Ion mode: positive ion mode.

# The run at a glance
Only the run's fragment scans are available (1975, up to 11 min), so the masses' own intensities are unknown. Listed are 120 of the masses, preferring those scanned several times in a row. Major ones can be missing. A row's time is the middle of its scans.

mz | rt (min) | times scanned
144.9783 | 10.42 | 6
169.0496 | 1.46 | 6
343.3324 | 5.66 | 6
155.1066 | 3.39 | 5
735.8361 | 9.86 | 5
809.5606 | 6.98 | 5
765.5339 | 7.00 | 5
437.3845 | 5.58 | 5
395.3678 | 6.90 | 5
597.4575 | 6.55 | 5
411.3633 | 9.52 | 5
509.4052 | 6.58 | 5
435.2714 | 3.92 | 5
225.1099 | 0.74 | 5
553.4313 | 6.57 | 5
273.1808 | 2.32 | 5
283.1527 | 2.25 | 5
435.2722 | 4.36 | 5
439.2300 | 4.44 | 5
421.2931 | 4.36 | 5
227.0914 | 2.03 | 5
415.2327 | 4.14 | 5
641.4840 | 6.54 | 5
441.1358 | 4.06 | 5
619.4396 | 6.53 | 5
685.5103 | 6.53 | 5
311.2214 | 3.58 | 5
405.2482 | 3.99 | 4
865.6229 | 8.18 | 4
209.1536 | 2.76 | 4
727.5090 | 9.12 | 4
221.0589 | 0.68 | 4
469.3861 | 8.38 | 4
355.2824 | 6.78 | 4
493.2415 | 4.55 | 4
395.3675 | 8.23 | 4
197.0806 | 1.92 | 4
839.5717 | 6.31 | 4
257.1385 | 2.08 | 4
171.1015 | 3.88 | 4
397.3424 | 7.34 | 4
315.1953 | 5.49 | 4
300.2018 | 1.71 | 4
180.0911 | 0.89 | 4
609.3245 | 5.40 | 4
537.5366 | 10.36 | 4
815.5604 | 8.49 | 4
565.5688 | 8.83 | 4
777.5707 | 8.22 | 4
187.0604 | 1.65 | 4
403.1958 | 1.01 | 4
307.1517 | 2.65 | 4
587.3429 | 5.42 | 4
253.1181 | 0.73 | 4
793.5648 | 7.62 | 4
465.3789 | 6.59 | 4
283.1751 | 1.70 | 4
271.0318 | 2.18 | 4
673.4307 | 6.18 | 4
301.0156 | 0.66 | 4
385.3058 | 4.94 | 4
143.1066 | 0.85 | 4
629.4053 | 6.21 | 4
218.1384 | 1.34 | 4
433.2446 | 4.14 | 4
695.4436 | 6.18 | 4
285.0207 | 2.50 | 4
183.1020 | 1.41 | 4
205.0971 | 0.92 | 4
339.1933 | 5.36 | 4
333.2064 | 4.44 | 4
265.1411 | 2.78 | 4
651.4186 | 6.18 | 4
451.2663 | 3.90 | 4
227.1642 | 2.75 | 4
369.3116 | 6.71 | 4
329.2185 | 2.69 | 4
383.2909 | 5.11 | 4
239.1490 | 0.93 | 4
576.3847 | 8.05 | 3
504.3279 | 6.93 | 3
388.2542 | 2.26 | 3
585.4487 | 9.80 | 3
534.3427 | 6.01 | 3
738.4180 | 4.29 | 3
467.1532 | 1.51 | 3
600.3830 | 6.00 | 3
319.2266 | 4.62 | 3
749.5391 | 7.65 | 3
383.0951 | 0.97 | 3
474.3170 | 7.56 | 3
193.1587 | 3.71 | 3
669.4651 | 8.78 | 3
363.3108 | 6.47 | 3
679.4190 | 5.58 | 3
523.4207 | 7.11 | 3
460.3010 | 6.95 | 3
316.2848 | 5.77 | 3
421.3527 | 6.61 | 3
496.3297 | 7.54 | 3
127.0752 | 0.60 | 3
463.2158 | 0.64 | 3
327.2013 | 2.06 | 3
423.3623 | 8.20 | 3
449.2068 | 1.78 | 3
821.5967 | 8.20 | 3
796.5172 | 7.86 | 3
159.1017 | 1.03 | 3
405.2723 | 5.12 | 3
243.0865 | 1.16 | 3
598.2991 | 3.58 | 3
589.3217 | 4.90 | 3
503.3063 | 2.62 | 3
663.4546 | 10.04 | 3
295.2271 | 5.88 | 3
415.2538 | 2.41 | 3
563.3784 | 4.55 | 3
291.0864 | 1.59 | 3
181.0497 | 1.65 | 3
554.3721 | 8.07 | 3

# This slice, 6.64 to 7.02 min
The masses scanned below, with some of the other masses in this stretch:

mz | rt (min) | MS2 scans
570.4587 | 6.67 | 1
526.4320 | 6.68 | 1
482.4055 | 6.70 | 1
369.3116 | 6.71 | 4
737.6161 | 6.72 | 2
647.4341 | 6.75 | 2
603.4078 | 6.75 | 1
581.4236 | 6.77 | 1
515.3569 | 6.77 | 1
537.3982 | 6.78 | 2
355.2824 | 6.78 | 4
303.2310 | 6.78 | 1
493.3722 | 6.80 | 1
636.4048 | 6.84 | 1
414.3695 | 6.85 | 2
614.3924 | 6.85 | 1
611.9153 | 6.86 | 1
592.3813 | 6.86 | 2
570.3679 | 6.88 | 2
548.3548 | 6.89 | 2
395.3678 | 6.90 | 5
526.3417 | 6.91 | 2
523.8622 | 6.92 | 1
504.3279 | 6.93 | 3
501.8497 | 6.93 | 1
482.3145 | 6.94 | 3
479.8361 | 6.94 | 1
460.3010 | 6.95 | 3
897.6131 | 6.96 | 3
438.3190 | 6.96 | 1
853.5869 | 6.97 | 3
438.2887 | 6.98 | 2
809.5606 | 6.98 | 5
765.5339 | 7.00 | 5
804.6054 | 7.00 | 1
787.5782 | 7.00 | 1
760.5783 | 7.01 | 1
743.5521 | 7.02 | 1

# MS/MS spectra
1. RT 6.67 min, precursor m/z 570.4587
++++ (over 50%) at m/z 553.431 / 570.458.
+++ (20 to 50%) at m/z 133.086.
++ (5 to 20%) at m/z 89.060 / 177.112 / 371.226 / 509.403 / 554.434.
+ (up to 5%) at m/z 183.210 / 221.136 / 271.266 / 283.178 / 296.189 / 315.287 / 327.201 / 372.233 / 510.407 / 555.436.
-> C29H64NO9+; most likely C29H60O9 as [M+NH4]+. No structure assigned. Confidence 0.96. Likely class: Organooxygen compounds.
Fragment ions:
- 89.060 C4H9O2+
- 133.086 C6H13O3+
- 183.210 C13H27+
- 327.201 C14H31O8+
- 371.226 C16H35O9+
- 509.403 C27H57O8+
- 553.431 C29H61O9+
- 570.458 C29H64NO9+ precursor
Chance of each structure for C29H60O9 [M+NH4]+:
- CCCCCCCCCCCCCOCCOCCOCCOCCOCCOCCOCCOCCO 0.33
- CC(C)CCCCCCCCCCOCCOCCOCCOCCOCCOCCOCCOCCO 0.07
- not listed 0.60

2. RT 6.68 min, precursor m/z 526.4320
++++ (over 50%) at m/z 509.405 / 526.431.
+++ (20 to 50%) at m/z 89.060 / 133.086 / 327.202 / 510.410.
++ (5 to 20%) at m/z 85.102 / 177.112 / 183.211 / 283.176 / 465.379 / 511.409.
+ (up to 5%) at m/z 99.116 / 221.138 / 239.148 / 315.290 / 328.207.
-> C27H60NO8+; most likely C27H56O8 as [M+NH4]+. No structure assigned. Confidence 0.92. Likely class: Organooxygen compounds.
Fragment ions:
- 85.102 C6H13+
- 183.211 C13H27+
- 327.202 C14H31O8+
- 465.379 C25H53O7+
- 509.405 C27H57O8+
- 526.431 C27H60NO8+ precursor
Chance of each structure for C27H56O8 [M+NH4]+:
- CCCCCCCCCCCCCOCCOCCOCCOCCOCCOCCOCCO 0.23
- CC(C)CCCCCCCCCCOCCOCCOCCOCCOCCOCCOCCO 0.16
- not listed 0.61

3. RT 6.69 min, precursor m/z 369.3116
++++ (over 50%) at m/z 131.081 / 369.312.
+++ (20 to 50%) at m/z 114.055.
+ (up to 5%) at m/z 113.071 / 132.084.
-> C21H41N2O3+; most likely C21H40N2O3 as [M+H]+. No structure assigned. Confidence 0.79.
Fragment ions:
- 113.071 C5H9N2O+
- 114.055 C5H8NO2+
- 131.081 C5H11N2O2+
- 369.312 C21H41N2O3+ precursor
Chance of each structure for C21H40N2O3 [M+H]+:
- CCCCCCCCCCCCCCCC(=O)NCCN1CCOC1=O (in silico) 0.19
- not listed 0.81

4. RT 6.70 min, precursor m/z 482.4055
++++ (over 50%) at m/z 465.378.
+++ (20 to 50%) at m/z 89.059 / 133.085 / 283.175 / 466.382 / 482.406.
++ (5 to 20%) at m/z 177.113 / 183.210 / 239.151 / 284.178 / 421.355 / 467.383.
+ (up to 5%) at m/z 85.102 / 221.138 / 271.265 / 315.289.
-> C25H56NO7+; most likely C25H52O7 as [M+NH4]+. No structure assigned. Confidence 0.90. Likely class: Organooxygen compounds.
Fragment ions:
- 183.210 C13H27+
- 283.175 C12H27O7+
- 465.378 C25H53O7+
- 482.406 C25H56NO7+ precursor
Chance of each structure for C25H52O7 [M+NH4]+:
- CCCCCCCCCCCCCOCCOCCOCCOCCOCCOCCO 0.33
- CC(C)CCCCCCCCCCOCCOCCOCCOCCOCCOCCO 0.15
- not listed 0.52

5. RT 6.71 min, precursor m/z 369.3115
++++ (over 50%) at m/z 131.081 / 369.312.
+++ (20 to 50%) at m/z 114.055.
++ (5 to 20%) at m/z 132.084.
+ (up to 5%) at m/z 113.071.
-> C21H41N2O3+; most likely C21H40N2O3 as [M+H]+. No structure assigned. Confidence 0.79.
Fragment ions:
- 113.071 C5H9N2O+
- 114.055 C5H8NO2+
- 131.081 C5H11N2O2+
- 369.312 C21H41N2O3+ precursor
Chance of each structure for C21H40N2O3 [M+H]+:
- CCCCCCCCCCCCCCCC(=O)NCCN1CCOC1=O (in silico) 0.19
- not listed 0.81

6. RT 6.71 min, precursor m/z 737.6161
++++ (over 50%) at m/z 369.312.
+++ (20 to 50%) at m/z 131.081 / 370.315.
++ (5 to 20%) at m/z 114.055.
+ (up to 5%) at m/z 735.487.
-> Elutes with scan 3, and the two masses fit one molecule, C21H40N2O3, as [M+H]+ there and [2M+H]+ here. The ion is then C42H81N4O6+.
Fragment ions:
- 114.055 C5H8NO2+
- 131.081 C5H11N2O2+
- 369.312 C21H41N2O3+

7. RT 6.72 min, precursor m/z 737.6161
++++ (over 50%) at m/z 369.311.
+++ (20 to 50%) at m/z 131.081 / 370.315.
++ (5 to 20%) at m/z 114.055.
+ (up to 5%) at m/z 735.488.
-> Appears at about the same time as scan 3, and the two masses fit one molecule, C21H40N2O3, as [M+H]+ there and [2M+H]+ here. That would make the ion C42H81N4O6+.
Fragment ions:
- 114.055 C5H8NO2+
- 131.081 C5H11N2O2+
- 369.311 C21H41N2O3+

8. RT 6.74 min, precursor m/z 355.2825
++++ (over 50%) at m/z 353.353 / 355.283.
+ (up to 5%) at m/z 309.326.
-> Tentative composition C21H39O4+. A better scan would help confirm this.

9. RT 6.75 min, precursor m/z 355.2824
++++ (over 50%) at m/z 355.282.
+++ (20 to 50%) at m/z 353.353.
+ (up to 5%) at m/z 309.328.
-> Tentative composition C21H39O4+. A better scan would help confirm this.

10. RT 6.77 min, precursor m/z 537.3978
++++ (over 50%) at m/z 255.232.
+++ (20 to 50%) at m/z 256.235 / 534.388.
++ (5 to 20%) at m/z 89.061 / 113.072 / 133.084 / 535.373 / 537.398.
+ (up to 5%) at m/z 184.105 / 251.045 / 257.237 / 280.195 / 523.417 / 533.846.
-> Tentative composition C28H57O9+. A better scan would help confirm this. Confidence 0.80.
Fragment ions:
- 255.232 C16H31O2+
- 537.398 C28H57O9+ precursor
Chance of each structure for C28H56O9 [M+H]+:
- CCCCCCCCCCCCCC(=O)OCCOCCOCCOCCOCCOCCOCCO 0.14
- CCCCCCC=CCCCCOCCOCCOCCOCCOCCOCCOCCOCCO 0.08
- not listed 0.78

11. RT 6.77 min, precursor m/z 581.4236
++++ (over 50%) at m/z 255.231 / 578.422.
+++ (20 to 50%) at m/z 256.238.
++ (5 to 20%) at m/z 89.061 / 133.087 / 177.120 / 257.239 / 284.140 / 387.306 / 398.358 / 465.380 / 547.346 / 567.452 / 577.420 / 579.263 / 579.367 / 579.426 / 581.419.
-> Tentative composition C30H61O10+. A better scan would help confirm this.

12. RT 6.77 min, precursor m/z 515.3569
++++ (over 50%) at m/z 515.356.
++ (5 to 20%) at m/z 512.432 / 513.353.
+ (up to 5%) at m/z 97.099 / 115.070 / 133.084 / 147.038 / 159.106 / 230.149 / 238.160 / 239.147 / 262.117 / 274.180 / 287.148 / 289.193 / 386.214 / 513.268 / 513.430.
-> Tentative composition C26H52NaO8+. A better scan would help confirm this.

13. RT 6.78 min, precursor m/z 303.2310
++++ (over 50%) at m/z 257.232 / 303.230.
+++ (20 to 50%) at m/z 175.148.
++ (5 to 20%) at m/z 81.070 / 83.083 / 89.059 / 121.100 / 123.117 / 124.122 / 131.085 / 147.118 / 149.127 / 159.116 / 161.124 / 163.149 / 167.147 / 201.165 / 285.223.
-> The ion is C20H31O2+.

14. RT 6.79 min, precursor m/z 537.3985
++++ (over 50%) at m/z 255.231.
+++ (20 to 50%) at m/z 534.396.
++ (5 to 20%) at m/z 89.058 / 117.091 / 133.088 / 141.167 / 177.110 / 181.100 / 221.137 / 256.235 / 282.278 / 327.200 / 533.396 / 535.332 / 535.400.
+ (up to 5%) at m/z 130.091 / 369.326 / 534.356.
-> C28H57O9+; most likely C28H56O9 as [M+H]+. No structure assigned. Confidence 0.71.
Fragment ions:
- 117.091 C6H13O2+
- 221.137 C10H21O5+
- 255.231 C16H31O2+
- 327.200 C14H31O8+
Chance of each structure for C28H56O9 [M+H]+:
- CCCCCCCCCCCCCC(=O)OCCOCCOCCOCCOCCOCCOCCO 0.19
- CCCCCCC=CCCCCOCCOCCOCCOCCOCCOCCOCCOCCO 0.12
- C=C(COCCOCCOCCOCCOCCOCCO)OCOCCCCCCCCCCCC 0.03
- not listed 0.66

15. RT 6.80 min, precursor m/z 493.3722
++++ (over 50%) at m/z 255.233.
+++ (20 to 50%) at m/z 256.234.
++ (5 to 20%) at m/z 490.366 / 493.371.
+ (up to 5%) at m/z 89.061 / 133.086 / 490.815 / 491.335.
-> Tentative composition C26H53O8+. A better scan would help confirm this.

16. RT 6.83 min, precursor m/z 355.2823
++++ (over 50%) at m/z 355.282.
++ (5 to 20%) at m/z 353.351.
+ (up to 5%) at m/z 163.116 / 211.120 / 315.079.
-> Tentative composition C21H39O4+. A better scan would help confirm this.

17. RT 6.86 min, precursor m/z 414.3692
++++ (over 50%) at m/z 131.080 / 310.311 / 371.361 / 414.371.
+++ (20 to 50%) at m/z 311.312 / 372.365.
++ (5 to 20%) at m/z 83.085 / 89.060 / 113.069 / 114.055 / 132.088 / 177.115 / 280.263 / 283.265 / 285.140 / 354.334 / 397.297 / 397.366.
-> Small ions: 114.055 C5H8NO2+, 89.060 C4H9O2+, 83.085 C6H11+. Possible markers: 89.060 (polyethylene glycol unit). No formula scored well. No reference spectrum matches.

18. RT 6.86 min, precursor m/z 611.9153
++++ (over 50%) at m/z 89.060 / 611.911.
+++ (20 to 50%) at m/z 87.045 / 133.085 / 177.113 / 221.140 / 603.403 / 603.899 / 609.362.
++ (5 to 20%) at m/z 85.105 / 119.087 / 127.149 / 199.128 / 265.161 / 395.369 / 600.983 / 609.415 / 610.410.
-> Small ions: 89.060 C4H9O2+, 87.045 C4H7O2+. Possible markers: 89.060 (polyethylene glycol unit). No formula scored well. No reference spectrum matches.

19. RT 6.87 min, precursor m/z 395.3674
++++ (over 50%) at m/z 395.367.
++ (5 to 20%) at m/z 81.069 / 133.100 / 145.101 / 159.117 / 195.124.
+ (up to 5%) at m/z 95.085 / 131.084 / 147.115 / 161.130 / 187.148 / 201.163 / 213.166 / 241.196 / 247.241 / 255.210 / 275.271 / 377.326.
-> The ion is C29H47+. A better scan would help confirm this.

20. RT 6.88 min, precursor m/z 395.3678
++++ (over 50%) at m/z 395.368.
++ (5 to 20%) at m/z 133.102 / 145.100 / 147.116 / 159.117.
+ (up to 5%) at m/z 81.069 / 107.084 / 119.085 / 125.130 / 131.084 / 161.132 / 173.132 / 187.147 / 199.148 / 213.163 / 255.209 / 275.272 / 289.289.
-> Tentative composition C29H47+. Confidence 0.88. Likely class: Steroids and steroid derivatives.
Fragment ions:
- 81.069 C6H9+
- 107.084 C8H11+
- 119.085 C9H11+
- 133.102 C10H13+
- 145.100 C11H13+
- 147.116 C11H15+
- 159.117 C12H15+
- 161.132 C12H17+
- 173.132 C13H17+
- 187.147 C14H19+
- 199.148 C15H19+
- 213.163 C16H21+
- 255.209 C19H27+
- 275.272 C20H35+
- 289.289 C21H37+
- 395.368 C29H47+ precursor
Chance of each structure:
- Ikshusterol, CCC(CCC(C)C1CCC2C3C(O)C=C4CC(O)CCC4(C)C3CCC12C)C(C)C as [M+H-2H2O]+ 0.19
- Stigmast-4-ene-3,6-diol, CCC(CCC(C)C1CCC2C3CC(O)C4=CC(O)CCC4(C)C3CCC12C)C(C)C as [M+H-2H2O]+ 0.04
- CCC(CCC(C)C1CCC2C3C=CC4=CC=CCC4(C)C3CCC12C)C(C)C as [M+H]+ 0.04
- not listed 0.73

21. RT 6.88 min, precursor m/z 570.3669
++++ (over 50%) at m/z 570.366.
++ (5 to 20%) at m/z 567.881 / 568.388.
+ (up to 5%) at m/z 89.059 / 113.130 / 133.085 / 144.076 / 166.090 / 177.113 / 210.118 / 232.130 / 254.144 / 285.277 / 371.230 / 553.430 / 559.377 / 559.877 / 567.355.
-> Small ions: 144.076 C5H10N3O2+, 89.059 C4H9O2+. Possible markers: 89.059 (polyethylene glycol unit). No formula scored well. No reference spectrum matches.

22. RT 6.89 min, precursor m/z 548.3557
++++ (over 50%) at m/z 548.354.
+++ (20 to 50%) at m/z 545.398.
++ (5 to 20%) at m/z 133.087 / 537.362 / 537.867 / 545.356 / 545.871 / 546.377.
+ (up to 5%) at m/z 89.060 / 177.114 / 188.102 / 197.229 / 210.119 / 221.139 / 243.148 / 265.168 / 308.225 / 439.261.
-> Small ions: 89.060 C4H9O2+. Possible markers: 89.060 (polyethylene glycol unit). No formula scored well. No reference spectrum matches.

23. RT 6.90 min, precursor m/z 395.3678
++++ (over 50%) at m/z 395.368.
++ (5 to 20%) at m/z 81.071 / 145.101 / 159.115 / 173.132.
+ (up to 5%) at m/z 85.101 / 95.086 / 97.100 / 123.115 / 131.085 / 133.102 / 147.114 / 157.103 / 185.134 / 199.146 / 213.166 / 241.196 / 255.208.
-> The ion is C29H47+. A better scan would help confirm this. Confidence 0.93.
Fragment ions:
- 85.101 C6H13+
- 95.086 C7H11+
- 97.100 C7H13+
- 131.085 C10H11+
- 145.101 C11H13+
- 173.132 C13H17+
- 241.196 C18H25+
- 395.368 C29H47+ precursor

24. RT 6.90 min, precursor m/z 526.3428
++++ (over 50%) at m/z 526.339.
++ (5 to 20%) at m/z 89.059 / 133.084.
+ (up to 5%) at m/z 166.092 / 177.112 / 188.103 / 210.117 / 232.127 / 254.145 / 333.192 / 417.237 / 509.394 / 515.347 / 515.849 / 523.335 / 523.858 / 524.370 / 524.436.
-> Small ions: 89.059 C4H9O2+. Possible markers: 89.059 (polyethylene glycol unit). No formula scored well. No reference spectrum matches.

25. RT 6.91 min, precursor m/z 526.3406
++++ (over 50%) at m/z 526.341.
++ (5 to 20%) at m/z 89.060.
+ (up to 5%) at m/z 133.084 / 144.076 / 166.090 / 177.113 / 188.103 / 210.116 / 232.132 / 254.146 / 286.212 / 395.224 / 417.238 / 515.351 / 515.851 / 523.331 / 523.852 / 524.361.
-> Small ions: 144.076 C5H10N3O2+, 89.060 C4H9O2+. Possible markers: 89.060 (polyethylene glycol unit). No formula scored well. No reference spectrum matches.

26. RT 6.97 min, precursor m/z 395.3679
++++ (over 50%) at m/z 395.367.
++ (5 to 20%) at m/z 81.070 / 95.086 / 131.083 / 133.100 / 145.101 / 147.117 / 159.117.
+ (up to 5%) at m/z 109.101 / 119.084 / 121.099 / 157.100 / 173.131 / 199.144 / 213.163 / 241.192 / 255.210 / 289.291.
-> Tentative composition C29H47+. Confidence 0.88. Likely class: Steroids and steroid derivatives.
Fragment ions:
- 81.070 C6H9+
- 95.086 C7H11+
- 109.101 C8H13+
- 119.084 C9H11+
- 133.100 C10H13+
- 145.101 C11H13+
- 147.117 C11H15+
- 159.117 C12H15+
- 213.163 C16H21+
- 255.210 C19H27+
- 395.367 C29H47+ precursor
Chance of each structure:
- Ikshusterol, CCC(CCC(C)C1CCC2C3C(O)C=C4CC(O)CCC4(C)C3CCC12C)C(C)C as [M+H-2H2O]+ 0.19
- Stigmast-4-ene-3,6-diol, CCC(CCC(C)C1CCC2C3CC(O)C4=CC(O)CCC4(C)C3CCC12C)C(C)C as [M+H-2H2O]+ 0.04
- CCC(CCC(C)C1CCC2C3C=CC4=CC=CCC4(C)C3CCC12C)C(C)C as [M+H]+ 0.04
- not listed 0.73

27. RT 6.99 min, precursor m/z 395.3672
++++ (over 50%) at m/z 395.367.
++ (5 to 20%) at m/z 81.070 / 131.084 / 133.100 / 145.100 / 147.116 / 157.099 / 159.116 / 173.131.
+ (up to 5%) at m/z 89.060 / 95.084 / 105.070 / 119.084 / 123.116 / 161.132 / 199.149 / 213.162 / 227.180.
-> Tentative composition C29H47+. Confidence 0.88. Likely class: Steroids and steroid derivatives.
Fragment ions:
- 81.070 C6H9+
- 105.070 C8H9+
- 123.116 C9H15+
- 133.100 C10H13+
- 145.100 C11H13+
- 147.116 C11H15+
- 159.116 C12H15+
- 161.132 C12H17+
- 199.149 C15H19+
- 227.180 C17H23+
- 395.367 C29H47+ precursor
Chance of each structure:
- Ikshusterol, CCC(CCC(C)C1CCC2C3C(O)C=C4CC(O)CCC4(C)C3CCC12C)C(C)C as [M+H-2H2O]+ 0.19
- Stigmast-4-ene-3,6-diol, CCC(CCC(C)C1CCC2C3CC(O)C4=CC(O)CCC4(C)C3CCC12C)C(C)C as [M+H-2H2O]+ 0.04
- CCC(CCC(C)C1CCC2C3C=CC4=CC=CCC4(C)C3CCC12C)C(C)C as [M+H]+ 0.04
- not listed 0.73

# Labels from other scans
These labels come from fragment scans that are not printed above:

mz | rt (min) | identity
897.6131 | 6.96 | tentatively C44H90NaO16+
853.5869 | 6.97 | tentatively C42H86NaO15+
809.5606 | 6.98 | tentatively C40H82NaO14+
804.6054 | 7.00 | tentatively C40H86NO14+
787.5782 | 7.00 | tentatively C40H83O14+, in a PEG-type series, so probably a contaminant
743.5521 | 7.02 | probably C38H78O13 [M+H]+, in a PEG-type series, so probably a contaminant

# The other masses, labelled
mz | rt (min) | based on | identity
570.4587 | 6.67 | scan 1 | probably C29H60O9 [M+NH4]+
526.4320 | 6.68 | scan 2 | probably C27H56O8 [M+NH4]+
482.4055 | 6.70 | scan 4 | probably C25H52O7 [M+NH4]+
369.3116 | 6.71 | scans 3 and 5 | probably C21H40N2O3 [M+H]+
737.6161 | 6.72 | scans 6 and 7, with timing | probably [2M+H]+ of the molecule that gives 369.3116 (C21H40N2O3)
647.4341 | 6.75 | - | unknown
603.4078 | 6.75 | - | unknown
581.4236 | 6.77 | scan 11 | tentatively C30H61O10+
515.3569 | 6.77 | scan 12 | tentatively C26H52NaO8+
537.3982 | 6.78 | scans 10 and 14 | probably C28H56O9 [M+H]+
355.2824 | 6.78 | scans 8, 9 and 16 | tentatively C21H39O4+
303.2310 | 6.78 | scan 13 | probably C20H31O2+
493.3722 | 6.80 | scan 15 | tentatively C26H53O8+
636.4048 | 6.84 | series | probably a PEG-type polymer or detergent, in a series 44.026 Da apart in neutral mass
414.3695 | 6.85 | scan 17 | unknown
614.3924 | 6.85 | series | probably a PEG-type polymer or detergent, in a series 44.026 Da apart in neutral mass
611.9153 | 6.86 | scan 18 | unknown
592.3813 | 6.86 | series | probably a PEG-type polymer or detergent, in a series 44.026 Da apart in neutral mass
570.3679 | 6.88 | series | probably a PEG-type polymer or detergent, in a series 44.026 Da apart in neutral mass
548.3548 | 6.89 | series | probably a PEG-type polymer or detergent, in a series 44.026 Da apart in neutral mass
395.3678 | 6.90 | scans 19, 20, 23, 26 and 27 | probably C29H47+
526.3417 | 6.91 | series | probably a PEG-type polymer or detergent, in a series 44.026 Da apart in neutral mass
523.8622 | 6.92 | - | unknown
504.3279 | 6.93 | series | probably a PEG-type polymer or detergent, in a series 44.026 Da apart in neutral mass
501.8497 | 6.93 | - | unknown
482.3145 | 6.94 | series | probably a PEG-type polymer or detergent, in a series 44.026 Da apart in neutral mass
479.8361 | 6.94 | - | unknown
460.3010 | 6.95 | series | probably a PEG-type polymer or detergent, in a series 44.026 Da apart in neutral mass
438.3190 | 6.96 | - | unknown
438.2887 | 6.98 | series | probably a PEG-type polymer or detergent, in a series 44.026 Da apart in neutral mass
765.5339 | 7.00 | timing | probably [M+Na]+ of the molecule that gives 743.5521 (C38H78O13), in a PEG-type series, so probably a contaminant
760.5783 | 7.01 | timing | probably [M+NH4]+ of the molecule that gives 743.5521 (C38H78O13), in a PEG-type series, so probably a contaminant

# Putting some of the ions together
- At 6.71 min, 2 masses probably come from one molecule, C21H40N2O3: 369.3116 [M+H]+ and 737.6161 [2M+H]+.
- At 7.02 min, 3 masses probably come from one molecule, C38H78O13, in a PEG-type series, so probably a contaminant: 743.5521 [M+H]+, 765.5339 [M+Na]+ and 760.5783 [M+NH4]+.